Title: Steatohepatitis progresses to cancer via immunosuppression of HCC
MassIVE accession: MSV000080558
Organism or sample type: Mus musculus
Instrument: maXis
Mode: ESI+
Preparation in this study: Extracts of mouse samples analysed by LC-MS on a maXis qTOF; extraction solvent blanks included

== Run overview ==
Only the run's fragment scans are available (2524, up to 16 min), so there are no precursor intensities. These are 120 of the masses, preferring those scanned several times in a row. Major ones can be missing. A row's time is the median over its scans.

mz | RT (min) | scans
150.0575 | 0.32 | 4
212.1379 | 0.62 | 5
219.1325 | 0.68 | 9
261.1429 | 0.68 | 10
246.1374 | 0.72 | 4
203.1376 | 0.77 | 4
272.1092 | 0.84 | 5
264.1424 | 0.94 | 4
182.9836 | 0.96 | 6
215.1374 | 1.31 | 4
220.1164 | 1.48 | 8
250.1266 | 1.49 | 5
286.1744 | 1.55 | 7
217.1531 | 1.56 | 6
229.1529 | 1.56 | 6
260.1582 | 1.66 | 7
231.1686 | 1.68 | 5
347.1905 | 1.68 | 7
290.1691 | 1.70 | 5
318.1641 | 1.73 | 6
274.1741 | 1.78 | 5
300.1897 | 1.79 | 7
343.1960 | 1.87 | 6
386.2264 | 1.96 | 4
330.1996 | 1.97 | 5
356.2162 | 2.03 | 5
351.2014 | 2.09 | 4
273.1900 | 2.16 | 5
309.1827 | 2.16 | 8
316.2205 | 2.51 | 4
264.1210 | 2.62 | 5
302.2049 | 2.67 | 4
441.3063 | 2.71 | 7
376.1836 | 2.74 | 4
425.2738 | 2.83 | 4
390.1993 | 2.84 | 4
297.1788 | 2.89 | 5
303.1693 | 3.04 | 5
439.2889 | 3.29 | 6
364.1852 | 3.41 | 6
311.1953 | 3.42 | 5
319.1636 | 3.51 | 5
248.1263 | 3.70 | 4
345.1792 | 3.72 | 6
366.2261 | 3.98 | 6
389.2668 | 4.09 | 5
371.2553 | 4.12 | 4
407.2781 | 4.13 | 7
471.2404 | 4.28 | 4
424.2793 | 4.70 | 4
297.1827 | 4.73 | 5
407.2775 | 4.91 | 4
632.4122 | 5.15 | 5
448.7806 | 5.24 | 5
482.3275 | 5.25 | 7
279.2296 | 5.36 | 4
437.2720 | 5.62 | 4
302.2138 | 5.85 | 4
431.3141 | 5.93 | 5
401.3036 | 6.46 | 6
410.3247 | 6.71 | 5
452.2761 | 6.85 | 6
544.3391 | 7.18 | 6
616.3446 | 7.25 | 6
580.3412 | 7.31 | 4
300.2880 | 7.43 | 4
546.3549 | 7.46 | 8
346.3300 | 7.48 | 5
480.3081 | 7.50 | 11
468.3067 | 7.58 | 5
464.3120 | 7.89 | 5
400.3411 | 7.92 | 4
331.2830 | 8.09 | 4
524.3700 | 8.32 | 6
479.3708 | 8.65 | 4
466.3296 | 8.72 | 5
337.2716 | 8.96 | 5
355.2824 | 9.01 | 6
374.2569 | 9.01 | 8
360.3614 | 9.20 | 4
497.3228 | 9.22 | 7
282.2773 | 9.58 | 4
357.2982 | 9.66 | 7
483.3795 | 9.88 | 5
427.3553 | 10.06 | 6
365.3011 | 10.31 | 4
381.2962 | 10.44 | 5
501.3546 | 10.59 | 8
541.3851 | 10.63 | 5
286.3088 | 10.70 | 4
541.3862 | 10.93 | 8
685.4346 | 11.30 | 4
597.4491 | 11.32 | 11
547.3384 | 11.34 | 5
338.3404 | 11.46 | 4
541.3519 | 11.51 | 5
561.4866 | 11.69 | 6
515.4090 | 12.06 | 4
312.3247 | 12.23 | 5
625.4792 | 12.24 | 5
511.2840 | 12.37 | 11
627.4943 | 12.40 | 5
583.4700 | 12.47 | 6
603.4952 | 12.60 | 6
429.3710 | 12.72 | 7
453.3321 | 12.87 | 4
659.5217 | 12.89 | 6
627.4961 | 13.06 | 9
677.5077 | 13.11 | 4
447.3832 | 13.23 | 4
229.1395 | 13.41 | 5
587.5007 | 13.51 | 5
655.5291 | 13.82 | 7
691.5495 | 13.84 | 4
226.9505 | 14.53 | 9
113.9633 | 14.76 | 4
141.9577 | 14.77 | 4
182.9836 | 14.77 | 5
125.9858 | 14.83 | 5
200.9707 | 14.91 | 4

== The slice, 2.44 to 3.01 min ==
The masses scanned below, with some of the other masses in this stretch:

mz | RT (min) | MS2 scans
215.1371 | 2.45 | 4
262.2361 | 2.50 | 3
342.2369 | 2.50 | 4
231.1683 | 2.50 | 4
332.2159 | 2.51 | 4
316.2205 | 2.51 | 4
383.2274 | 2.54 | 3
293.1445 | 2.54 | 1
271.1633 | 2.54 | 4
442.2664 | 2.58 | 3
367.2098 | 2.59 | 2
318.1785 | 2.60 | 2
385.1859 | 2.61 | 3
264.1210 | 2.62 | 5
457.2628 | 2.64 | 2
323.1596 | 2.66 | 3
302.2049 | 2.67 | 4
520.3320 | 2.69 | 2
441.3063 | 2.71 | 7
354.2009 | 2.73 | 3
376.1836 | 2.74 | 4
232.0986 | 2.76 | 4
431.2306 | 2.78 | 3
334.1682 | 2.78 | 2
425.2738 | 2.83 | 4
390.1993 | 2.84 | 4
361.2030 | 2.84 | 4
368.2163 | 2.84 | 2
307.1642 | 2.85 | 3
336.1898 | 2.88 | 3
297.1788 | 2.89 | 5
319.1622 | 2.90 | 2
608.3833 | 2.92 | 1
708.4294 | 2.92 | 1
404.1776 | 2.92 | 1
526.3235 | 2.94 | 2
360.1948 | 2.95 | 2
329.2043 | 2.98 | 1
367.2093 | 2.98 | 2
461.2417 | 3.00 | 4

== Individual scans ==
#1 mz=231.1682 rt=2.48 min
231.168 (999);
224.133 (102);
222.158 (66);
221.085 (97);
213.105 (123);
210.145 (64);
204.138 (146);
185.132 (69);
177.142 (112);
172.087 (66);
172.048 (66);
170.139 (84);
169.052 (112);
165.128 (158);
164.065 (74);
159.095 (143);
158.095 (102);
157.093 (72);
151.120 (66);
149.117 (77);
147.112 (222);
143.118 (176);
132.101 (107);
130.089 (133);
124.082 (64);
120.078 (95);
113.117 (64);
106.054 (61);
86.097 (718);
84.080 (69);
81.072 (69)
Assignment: C11H23N2O3+; most likely C11H22N2O3 as [M+H]+. No structure assigned. A better scan would help confirm this.
Peak assignments: 231.168: precursor | 149.117: C7H17O3+ loss of C4H6N2 | 147.112: C6H15N2O2+ loss of C5H8O | 143.118: C7H15N2O+ loss of C4H8O2 | 132.101: C6H14NO2+ loss of C5H9NO | 86.097: C5H12N+ | 84.080: C5H10N+

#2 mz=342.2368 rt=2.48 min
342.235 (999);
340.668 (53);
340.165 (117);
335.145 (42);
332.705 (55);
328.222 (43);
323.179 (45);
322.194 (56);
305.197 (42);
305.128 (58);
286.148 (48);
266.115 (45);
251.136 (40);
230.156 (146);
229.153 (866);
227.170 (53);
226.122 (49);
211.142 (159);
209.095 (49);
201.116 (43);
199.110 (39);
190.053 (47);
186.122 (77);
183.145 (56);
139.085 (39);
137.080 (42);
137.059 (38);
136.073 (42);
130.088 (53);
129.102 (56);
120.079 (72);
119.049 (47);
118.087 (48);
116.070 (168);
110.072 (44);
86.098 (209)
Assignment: Tentatively diprotin A, CCC(C)C(N)C(=O)N1CCCC1C(=O)NC(C(=O)O)C(C)CC or a related isomer (C17H31N3O4, [M+H]+). Likely class: Carboxylic acids and derivatives.
Possible structures for C17H31N3O4 [M+H]+ (probability): diprotin A, CCC(C)C(N)C(=O)N1CCCC1C(=O)NC(C(=O)O)C(C)CC (32%) | Leu-Ile-Pro, CCC(C)C(NC(=O)C(N)CC(C)C)C(=O)N1CCCC1C(=O)O (7%) | Ile-Ile-Pro, CCC(C)C(N)C(=O)NC(C(=O)N1CCCC1C(=O)O)C(C)CC (7%) | Ile-Leu-Pro, CCC(C)C(N)C(=O)NC(CC(C)C)C(=O)N1CCCC1C(=O)O (5%) | Leu-Pro-Ile, CCC(C)C(NC(=O)C1CCCN1C(=O)C(N)CC(C)C)C(=O)O (4%) | something else (45%)
Peak assignments: 342.235: precursor | 328.222: C16H30N3O4+ loss of CH2 | 229.153: C11H21N2O3+ | 211.142: C11H19N2O2+ | 199.110: C14H15O+ | 186.122: C8H16N3O2+ | 139.085: C7H11N2O+ | 137.080: C5H13O4+ | 137.059: C8H9O2+ | 129.102: C6H13N2O+ | 119.049: C8H7O+ | 118.087: C5H12NO2+ | 116.070: C5H10NO2+

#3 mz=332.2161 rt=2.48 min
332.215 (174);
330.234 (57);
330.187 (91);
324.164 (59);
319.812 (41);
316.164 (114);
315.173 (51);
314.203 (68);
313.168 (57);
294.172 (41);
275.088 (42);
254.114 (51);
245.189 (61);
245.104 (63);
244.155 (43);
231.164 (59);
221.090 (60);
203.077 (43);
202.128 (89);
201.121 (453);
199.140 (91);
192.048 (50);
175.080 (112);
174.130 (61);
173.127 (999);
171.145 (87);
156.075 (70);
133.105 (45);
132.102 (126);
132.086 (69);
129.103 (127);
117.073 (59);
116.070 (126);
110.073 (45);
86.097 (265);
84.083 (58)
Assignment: Best ion formula, uncertain: C15H30N3O5+.
Possible structures for C15H29N3O5 [M+H]+ (probability): Ser-Ile-Ile, CCC(C)C(NC(=O)C(NC(=O)C(N)CO)C(C)CC)C(=O)O (19%) | Ser-Leu-Leu, CC(C)CC(NC(=O)C(CC(C)C)NC(=O)C(N)CO)C(=O)O (18%) | Ser-Ile-Leu, CCC(C)C(NC(=O)C(N)CO)C(=O)NC(CC(C)C)C(=O)O (9%) | Thr-Val-Ile, CCC(C)C(NC(=O)C(NC(=O)C(N)C(C)O)C(C)C)C(=O)O (7%) | Ser-Leu-Ile, CCC(C)C(NC(=O)C(CC(C)C)NC(=O)C(N)CO)C(=O)O (7%) | something else (40%)
Peak assignments: 332.215: precursor | 201.121: C9H17N2O3+ | 173.127: C8H17N2O2+ | 156.075: C6H10N3O2+ | 116.070: C5H10NO2+ | 86.097: C5H12N+

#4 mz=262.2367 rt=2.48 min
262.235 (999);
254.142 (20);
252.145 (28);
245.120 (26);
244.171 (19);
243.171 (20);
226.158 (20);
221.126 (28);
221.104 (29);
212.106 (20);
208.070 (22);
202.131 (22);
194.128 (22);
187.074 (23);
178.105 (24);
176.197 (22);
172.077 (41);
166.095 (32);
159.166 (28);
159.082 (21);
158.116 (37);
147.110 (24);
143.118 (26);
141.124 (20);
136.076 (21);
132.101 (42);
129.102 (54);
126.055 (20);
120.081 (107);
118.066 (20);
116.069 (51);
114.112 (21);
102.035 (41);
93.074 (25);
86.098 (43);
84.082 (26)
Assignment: Best ion formula, uncertain: C14H32NO3+.

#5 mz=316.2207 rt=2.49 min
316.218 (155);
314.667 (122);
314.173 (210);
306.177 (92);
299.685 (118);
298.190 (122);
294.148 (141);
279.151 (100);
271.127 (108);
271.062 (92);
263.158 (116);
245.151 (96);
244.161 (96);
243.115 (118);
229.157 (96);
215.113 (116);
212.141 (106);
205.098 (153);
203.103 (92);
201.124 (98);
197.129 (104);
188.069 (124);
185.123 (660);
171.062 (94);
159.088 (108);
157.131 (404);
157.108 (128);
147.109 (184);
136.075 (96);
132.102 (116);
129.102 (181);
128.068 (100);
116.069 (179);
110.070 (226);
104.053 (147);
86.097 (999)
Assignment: Best ion formula, uncertain: C15H30N3O4+. A better scan would help confirm this.

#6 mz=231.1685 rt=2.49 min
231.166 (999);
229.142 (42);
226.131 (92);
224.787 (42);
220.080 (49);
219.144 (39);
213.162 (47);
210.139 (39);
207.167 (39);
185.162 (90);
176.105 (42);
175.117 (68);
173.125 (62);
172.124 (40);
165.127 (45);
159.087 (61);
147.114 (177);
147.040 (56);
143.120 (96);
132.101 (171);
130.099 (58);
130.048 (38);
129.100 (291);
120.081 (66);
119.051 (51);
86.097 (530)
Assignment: No confident formula. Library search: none.

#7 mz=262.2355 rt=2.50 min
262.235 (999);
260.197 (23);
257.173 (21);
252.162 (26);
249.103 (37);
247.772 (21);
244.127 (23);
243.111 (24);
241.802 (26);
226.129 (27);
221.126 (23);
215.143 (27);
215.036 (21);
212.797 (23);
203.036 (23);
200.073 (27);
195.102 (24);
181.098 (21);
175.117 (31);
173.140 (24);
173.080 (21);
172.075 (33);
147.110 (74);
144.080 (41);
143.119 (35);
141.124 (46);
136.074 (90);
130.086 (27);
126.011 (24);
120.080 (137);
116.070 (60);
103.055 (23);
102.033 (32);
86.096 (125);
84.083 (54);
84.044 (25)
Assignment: Formula candidates: C14H32NO3+ 0.18. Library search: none.

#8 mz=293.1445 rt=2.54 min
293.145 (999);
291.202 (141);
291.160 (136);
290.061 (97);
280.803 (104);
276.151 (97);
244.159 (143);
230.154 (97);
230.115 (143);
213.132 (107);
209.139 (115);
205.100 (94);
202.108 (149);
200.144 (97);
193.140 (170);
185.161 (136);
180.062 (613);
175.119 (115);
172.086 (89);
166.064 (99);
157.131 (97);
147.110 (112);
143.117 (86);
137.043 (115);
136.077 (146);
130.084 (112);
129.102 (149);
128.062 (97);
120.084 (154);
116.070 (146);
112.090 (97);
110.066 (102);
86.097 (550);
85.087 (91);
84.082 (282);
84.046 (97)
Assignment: Best ion formula, uncertain: C13H22N2NaO4+. This ion alone may not settle the call.

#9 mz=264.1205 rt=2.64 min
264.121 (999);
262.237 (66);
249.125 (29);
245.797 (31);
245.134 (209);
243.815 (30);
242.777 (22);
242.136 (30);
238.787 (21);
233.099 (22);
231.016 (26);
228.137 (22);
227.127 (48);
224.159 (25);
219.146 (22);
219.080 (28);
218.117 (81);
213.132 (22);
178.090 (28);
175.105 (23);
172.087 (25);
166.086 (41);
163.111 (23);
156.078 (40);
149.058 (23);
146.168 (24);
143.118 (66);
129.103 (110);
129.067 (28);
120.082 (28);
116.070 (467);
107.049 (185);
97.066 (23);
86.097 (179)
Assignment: C14H18NO4+; most likely C14H17NO4 as [M+H]+. No structure assigned. A better scan would help confirm this.
Peak assignments: 264.121: precursor | 218.117: C13H16NO2+ loss of CH2O2 | 166.086: C9H12NO2+ loss of C5H6O2 | 163.111: C11H15O+ | 149.058: C9H9O2+ | 116.070: C5H10NO2+ | 107.049: C7H7O+ | 86.097: C5H12N+

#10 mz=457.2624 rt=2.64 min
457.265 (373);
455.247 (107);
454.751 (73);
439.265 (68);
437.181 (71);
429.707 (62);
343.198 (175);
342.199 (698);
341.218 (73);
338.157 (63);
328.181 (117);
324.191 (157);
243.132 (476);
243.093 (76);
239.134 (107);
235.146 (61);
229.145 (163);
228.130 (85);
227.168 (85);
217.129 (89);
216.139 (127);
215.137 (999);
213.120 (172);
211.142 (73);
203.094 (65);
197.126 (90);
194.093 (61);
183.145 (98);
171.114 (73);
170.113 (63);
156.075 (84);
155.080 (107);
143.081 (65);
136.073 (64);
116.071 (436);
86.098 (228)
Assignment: C21H37N4O7+; most likely C21H36N4O7 as [M+H]+. No structure assigned. Likely class: Carboxylic acids and derivatives.
Possible structures for C21H36N4O7 [M+H]+ (probability): CC(C)CC(NC(=O)C(N)CCC(=O)O)C(=O)NC(C(=O)N1CCCC1C(=O)O)C(C)C (in silico) (7%) | CCC(C)C(NC(=O)C(N)CCC(=O)O)C(=O)NC(C(=O)N1CCCC1C(=O)O)C(C)C (in silico) (6%) | something else (87%)
Peak assignments: 457.265: precursor | 342.199: C16H28N3O5+ | 324.191: C16H26N3O4+ | 243.132: C11H19N2O4+ | 243.093: C5H15N4O7+ | 239.134: C7H19N4O5+ | 235.146: C18H19+ | 229.145: C15H19NO+• | 217.129: C8H17N4O3+ | 215.137: C10H19N2O3+ | 211.142: C11H19N2O2+ | 156.075: C6H10N3O2+ | 155.080: C7H11N2O2+ | 143.081: C6H11N2O2+ | 116.071: C5H10NO2+

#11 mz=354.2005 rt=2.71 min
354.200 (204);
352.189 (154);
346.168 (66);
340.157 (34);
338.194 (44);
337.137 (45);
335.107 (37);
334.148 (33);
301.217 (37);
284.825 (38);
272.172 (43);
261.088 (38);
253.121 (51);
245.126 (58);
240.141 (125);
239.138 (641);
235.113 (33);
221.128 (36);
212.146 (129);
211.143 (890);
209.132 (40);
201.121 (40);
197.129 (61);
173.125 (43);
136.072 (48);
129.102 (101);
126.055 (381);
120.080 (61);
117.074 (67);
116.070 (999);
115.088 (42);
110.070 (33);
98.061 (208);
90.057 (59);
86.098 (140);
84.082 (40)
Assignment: C17H28N3O5+; most likely C17H27N3O5 as [M+H]+. No structure assigned. Likely class: Carboxylic acids and derivatives.
Possible structures for C17H27N3O5 [M+H]+ (probability): CCC(C)C(NC(=O)C1CCCN1C=O)C(=O)N1CCCC1C(=O)O (in silico) (12%) | CC(C)CC(NC(=O)C1CCCN1C=O)C(=O)N1CCCC1C(=O)O (in silico) (6%) | something else (82%)
Peak assignments: 354.200: precursor | 245.126: C14H17N2O2+ | 239.138: C12H19N2O3+ | 211.143: C11H19N2O2+ | 209.132: C16H17+ | 197.129: C10H17N2O2+ | 129.102: C6H13N2O+ | 126.055: C6H8NO2+ | 120.080: C8H10N+ | 116.070: C5H10NO2+ | 98.061: C5H8NO+

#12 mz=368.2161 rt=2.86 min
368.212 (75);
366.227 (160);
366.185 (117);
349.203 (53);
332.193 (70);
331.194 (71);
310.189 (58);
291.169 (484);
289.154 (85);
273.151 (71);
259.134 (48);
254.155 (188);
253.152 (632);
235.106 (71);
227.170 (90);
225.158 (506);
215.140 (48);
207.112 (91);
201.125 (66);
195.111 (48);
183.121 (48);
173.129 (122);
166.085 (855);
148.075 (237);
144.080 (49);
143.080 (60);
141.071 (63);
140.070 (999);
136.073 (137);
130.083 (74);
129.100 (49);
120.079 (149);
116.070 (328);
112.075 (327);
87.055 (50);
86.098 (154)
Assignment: C18H30N3O5+; most likely C18H29N3O5 as [M+H]+. No structure assigned.
Peak assignments: 332.193: C18H26N3O3+ loss of 2 H2O | 291.169: C16H23N2O3+ loss of C2H7NO2 | 289.154: C16H21N2O3+ | 253.152: C13H21N2O3+ | 235.106: C12H15N2O3+ | 225.158: C12H21N2O2+ | 207.112: C11H15N2O2+ | 195.111: C10H15N2O2+ | 166.085: C9H12NO2+ | 148.075: C9H10NO+ | 144.080: C10H10N+ | 143.080: C6H11N2O2+ | 140.070: C7H10NO2+ | 116.070: C5H10NO2+ | 112.075: C6H10NO+ | 87.055: C3H7N2O+

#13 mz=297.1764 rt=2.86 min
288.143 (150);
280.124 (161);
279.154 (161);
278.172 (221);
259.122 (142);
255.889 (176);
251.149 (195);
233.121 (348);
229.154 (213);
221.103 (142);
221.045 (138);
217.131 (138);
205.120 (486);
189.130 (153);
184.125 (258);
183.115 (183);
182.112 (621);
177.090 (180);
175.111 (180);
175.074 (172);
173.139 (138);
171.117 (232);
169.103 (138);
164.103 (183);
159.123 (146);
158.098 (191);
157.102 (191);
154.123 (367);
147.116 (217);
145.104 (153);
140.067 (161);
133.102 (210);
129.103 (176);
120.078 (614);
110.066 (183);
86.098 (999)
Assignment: Low-mass fragments fit 154.123 C9H16NO+. No confident formula. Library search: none.

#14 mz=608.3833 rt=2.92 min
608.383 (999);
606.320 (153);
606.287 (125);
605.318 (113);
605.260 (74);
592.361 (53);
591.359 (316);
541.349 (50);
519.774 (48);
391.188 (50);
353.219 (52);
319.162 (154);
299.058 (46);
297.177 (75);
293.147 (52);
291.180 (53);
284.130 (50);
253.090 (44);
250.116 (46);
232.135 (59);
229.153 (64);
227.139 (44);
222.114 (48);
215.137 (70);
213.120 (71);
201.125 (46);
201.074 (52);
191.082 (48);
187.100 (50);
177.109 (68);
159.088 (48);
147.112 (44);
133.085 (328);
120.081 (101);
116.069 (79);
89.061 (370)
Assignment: Best ion formula, uncertain: C26H58NO14+.

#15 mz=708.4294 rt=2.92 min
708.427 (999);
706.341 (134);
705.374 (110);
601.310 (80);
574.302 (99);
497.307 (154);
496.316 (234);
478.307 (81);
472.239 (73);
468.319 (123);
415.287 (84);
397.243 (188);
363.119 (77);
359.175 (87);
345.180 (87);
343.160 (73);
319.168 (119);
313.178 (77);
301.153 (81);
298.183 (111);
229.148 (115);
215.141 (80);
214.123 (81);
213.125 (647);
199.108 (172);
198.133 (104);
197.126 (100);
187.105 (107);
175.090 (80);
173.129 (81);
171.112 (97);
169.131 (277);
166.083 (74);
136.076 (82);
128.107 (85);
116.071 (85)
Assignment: [M+H]+ of C34H57N7O9; probably CC(C)C(NC(=O)C(NC(=O)C1CCCN1C(=O)C(N)C(C)O)C(C)C)C(=O)NC(C(=O)N1CCCC1C(=O)N1CCCC1C(=O)O)C(C)C or a near isomer. A better scan would help confirm this.
Peak assignments: 708.427: precursor | 496.316: C29H42N3O4+ | 478.307: C22H44N3O8+ | 343.160: C14H23N4O6+ | 319.168: C22H23O2+ | 313.178: C20H25O3+ | 301.153: C17H21N2O3+ | 214.123: C14H16NO+ | 199.108: C12H13N3+• | 198.133: C8H16N5O+ | 197.126: C8H15N5O+• | 171.112: C8H15N2O2+ | 136.076: C8H10NO+ | 128.107: C7H14NO+ | 116.071: C5H10NO2+

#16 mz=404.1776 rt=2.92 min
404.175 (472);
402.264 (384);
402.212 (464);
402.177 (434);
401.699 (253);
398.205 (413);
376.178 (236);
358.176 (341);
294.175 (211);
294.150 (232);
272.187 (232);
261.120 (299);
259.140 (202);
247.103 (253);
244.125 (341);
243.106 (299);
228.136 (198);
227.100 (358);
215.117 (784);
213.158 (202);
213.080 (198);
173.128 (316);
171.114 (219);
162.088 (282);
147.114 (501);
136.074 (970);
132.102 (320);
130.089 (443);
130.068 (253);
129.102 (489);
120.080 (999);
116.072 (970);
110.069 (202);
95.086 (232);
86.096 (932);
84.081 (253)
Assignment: Best ion formula, uncertain: C18H27N3NaO6+. This ion alone may not settle the call.
Peak assignments: 404.175: precursor | 272.187: C17H24N2O+• | 261.120: C12H18N2NaO3+ | 259.140: C13H20N2NaO2+ | 247.103: C11H16N2NaO3+ | 244.125: C8H19N3NaO4+ | 215.117: C13H15N2O+ | 213.158: C11H21N2O2+ | 162.088: C8H13NNaO+ | 136.074: C8H10NO+ | 132.102: C6H14NO2+ | 129.102: C6H13N2O+ | 120.080: C8H10N+ | 110.069: C3H9N3Na+ | 95.086: C7H11+ | 86.096: C5H12N+ | 84.081: C5H10N+

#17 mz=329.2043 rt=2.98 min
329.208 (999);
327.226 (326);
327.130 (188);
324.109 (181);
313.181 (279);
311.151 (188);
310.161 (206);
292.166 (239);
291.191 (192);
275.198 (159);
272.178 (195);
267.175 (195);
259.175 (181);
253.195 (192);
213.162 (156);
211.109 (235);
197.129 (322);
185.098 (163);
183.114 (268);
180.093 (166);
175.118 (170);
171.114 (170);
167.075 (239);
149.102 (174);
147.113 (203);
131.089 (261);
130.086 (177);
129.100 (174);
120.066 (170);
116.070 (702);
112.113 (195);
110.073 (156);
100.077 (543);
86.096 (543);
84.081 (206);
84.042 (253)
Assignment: Low-mass fragments fit 116.070 C5H10NO2+, 86.096 C5H12N+, 84.081 C5H10N+. Commonly read as 86.096 (leucine or isoleucine immonium), 84.081 (lysine or pipecolate immonium), though other structures fit. No confident formula. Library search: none.

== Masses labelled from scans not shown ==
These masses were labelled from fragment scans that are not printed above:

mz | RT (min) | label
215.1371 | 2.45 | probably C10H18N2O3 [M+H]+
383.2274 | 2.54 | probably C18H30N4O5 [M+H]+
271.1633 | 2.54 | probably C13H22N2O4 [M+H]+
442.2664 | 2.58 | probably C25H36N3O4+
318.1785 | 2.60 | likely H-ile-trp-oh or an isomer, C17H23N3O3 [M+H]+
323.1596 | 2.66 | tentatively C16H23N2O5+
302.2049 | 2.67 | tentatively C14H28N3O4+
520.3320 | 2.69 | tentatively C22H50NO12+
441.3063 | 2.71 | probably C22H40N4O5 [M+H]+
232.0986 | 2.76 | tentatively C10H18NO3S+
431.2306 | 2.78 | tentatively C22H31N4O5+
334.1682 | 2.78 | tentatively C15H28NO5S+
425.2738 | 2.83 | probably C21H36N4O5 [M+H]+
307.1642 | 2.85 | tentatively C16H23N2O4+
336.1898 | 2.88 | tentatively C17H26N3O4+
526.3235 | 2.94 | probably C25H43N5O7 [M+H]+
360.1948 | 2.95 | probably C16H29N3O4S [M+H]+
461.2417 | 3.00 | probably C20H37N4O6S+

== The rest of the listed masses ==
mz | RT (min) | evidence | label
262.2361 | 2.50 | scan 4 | tentatively C14H32NO3+
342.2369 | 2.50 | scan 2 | tentatively diprotin A or an isomer, C17H31N3O4 [M+H]+
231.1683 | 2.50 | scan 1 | probably C11H22N2O3 [M+H]+
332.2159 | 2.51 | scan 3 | tentatively C15H30N3O5+
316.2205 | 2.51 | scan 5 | tentatively C15H30N3O4+
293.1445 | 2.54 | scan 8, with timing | probably [M+Na]+ of the molecule that gives 271.1633 (C13H22N2O4)
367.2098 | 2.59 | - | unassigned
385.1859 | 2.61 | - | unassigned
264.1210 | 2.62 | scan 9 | probably C14H17NO4 [M+H]+
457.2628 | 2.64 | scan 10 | probably C21H36N4O7 [M+H]+
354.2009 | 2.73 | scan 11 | probably C17H27N3O5 [M+H]+
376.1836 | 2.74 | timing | probably [M+Na]+ of the molecule that gives 354.2009 (C17H27N3O5)
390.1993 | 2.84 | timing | probably [M+Na]+ of the molecule that gives 368.2163 (C18H29N3O5)
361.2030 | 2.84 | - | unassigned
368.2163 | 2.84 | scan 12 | probably C18H29N3O5 [M+H]+
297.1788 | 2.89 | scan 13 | unassigned
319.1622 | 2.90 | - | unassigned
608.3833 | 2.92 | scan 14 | tentatively C26H58NO14+
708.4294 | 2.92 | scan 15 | likely CC(C)C(NC(=O)C(NC(=O)C1CCCN1C(=O)C(N)C(C)O)C(C)C)C(=O)NC(C(=O)N1CCCC1C(=O)N1CCCC1C(=O)O)C(C)C or an isomer, C34H57N7O9 [M+H]+
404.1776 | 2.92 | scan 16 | tentatively C18H27N3NaO6+
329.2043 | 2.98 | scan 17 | unassigned
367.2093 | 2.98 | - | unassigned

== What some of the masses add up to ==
- At 2.54 min, 2 masses probably come from one molecule, C13H22N2O4: 271.1633 [M+H]+ and 293.1445 [M+Na]+.
- At 2.73 min, 2 masses probably come from one molecule, C17H27N3O5: 354.2009 [M+H]+ and 376.1836 [M+Na]+.
- At 2.84 min, 2 masses probably come from one molecule, C18H29N3O5: 368.2163 [M+H]+ and 390.1993 [M+Na]+.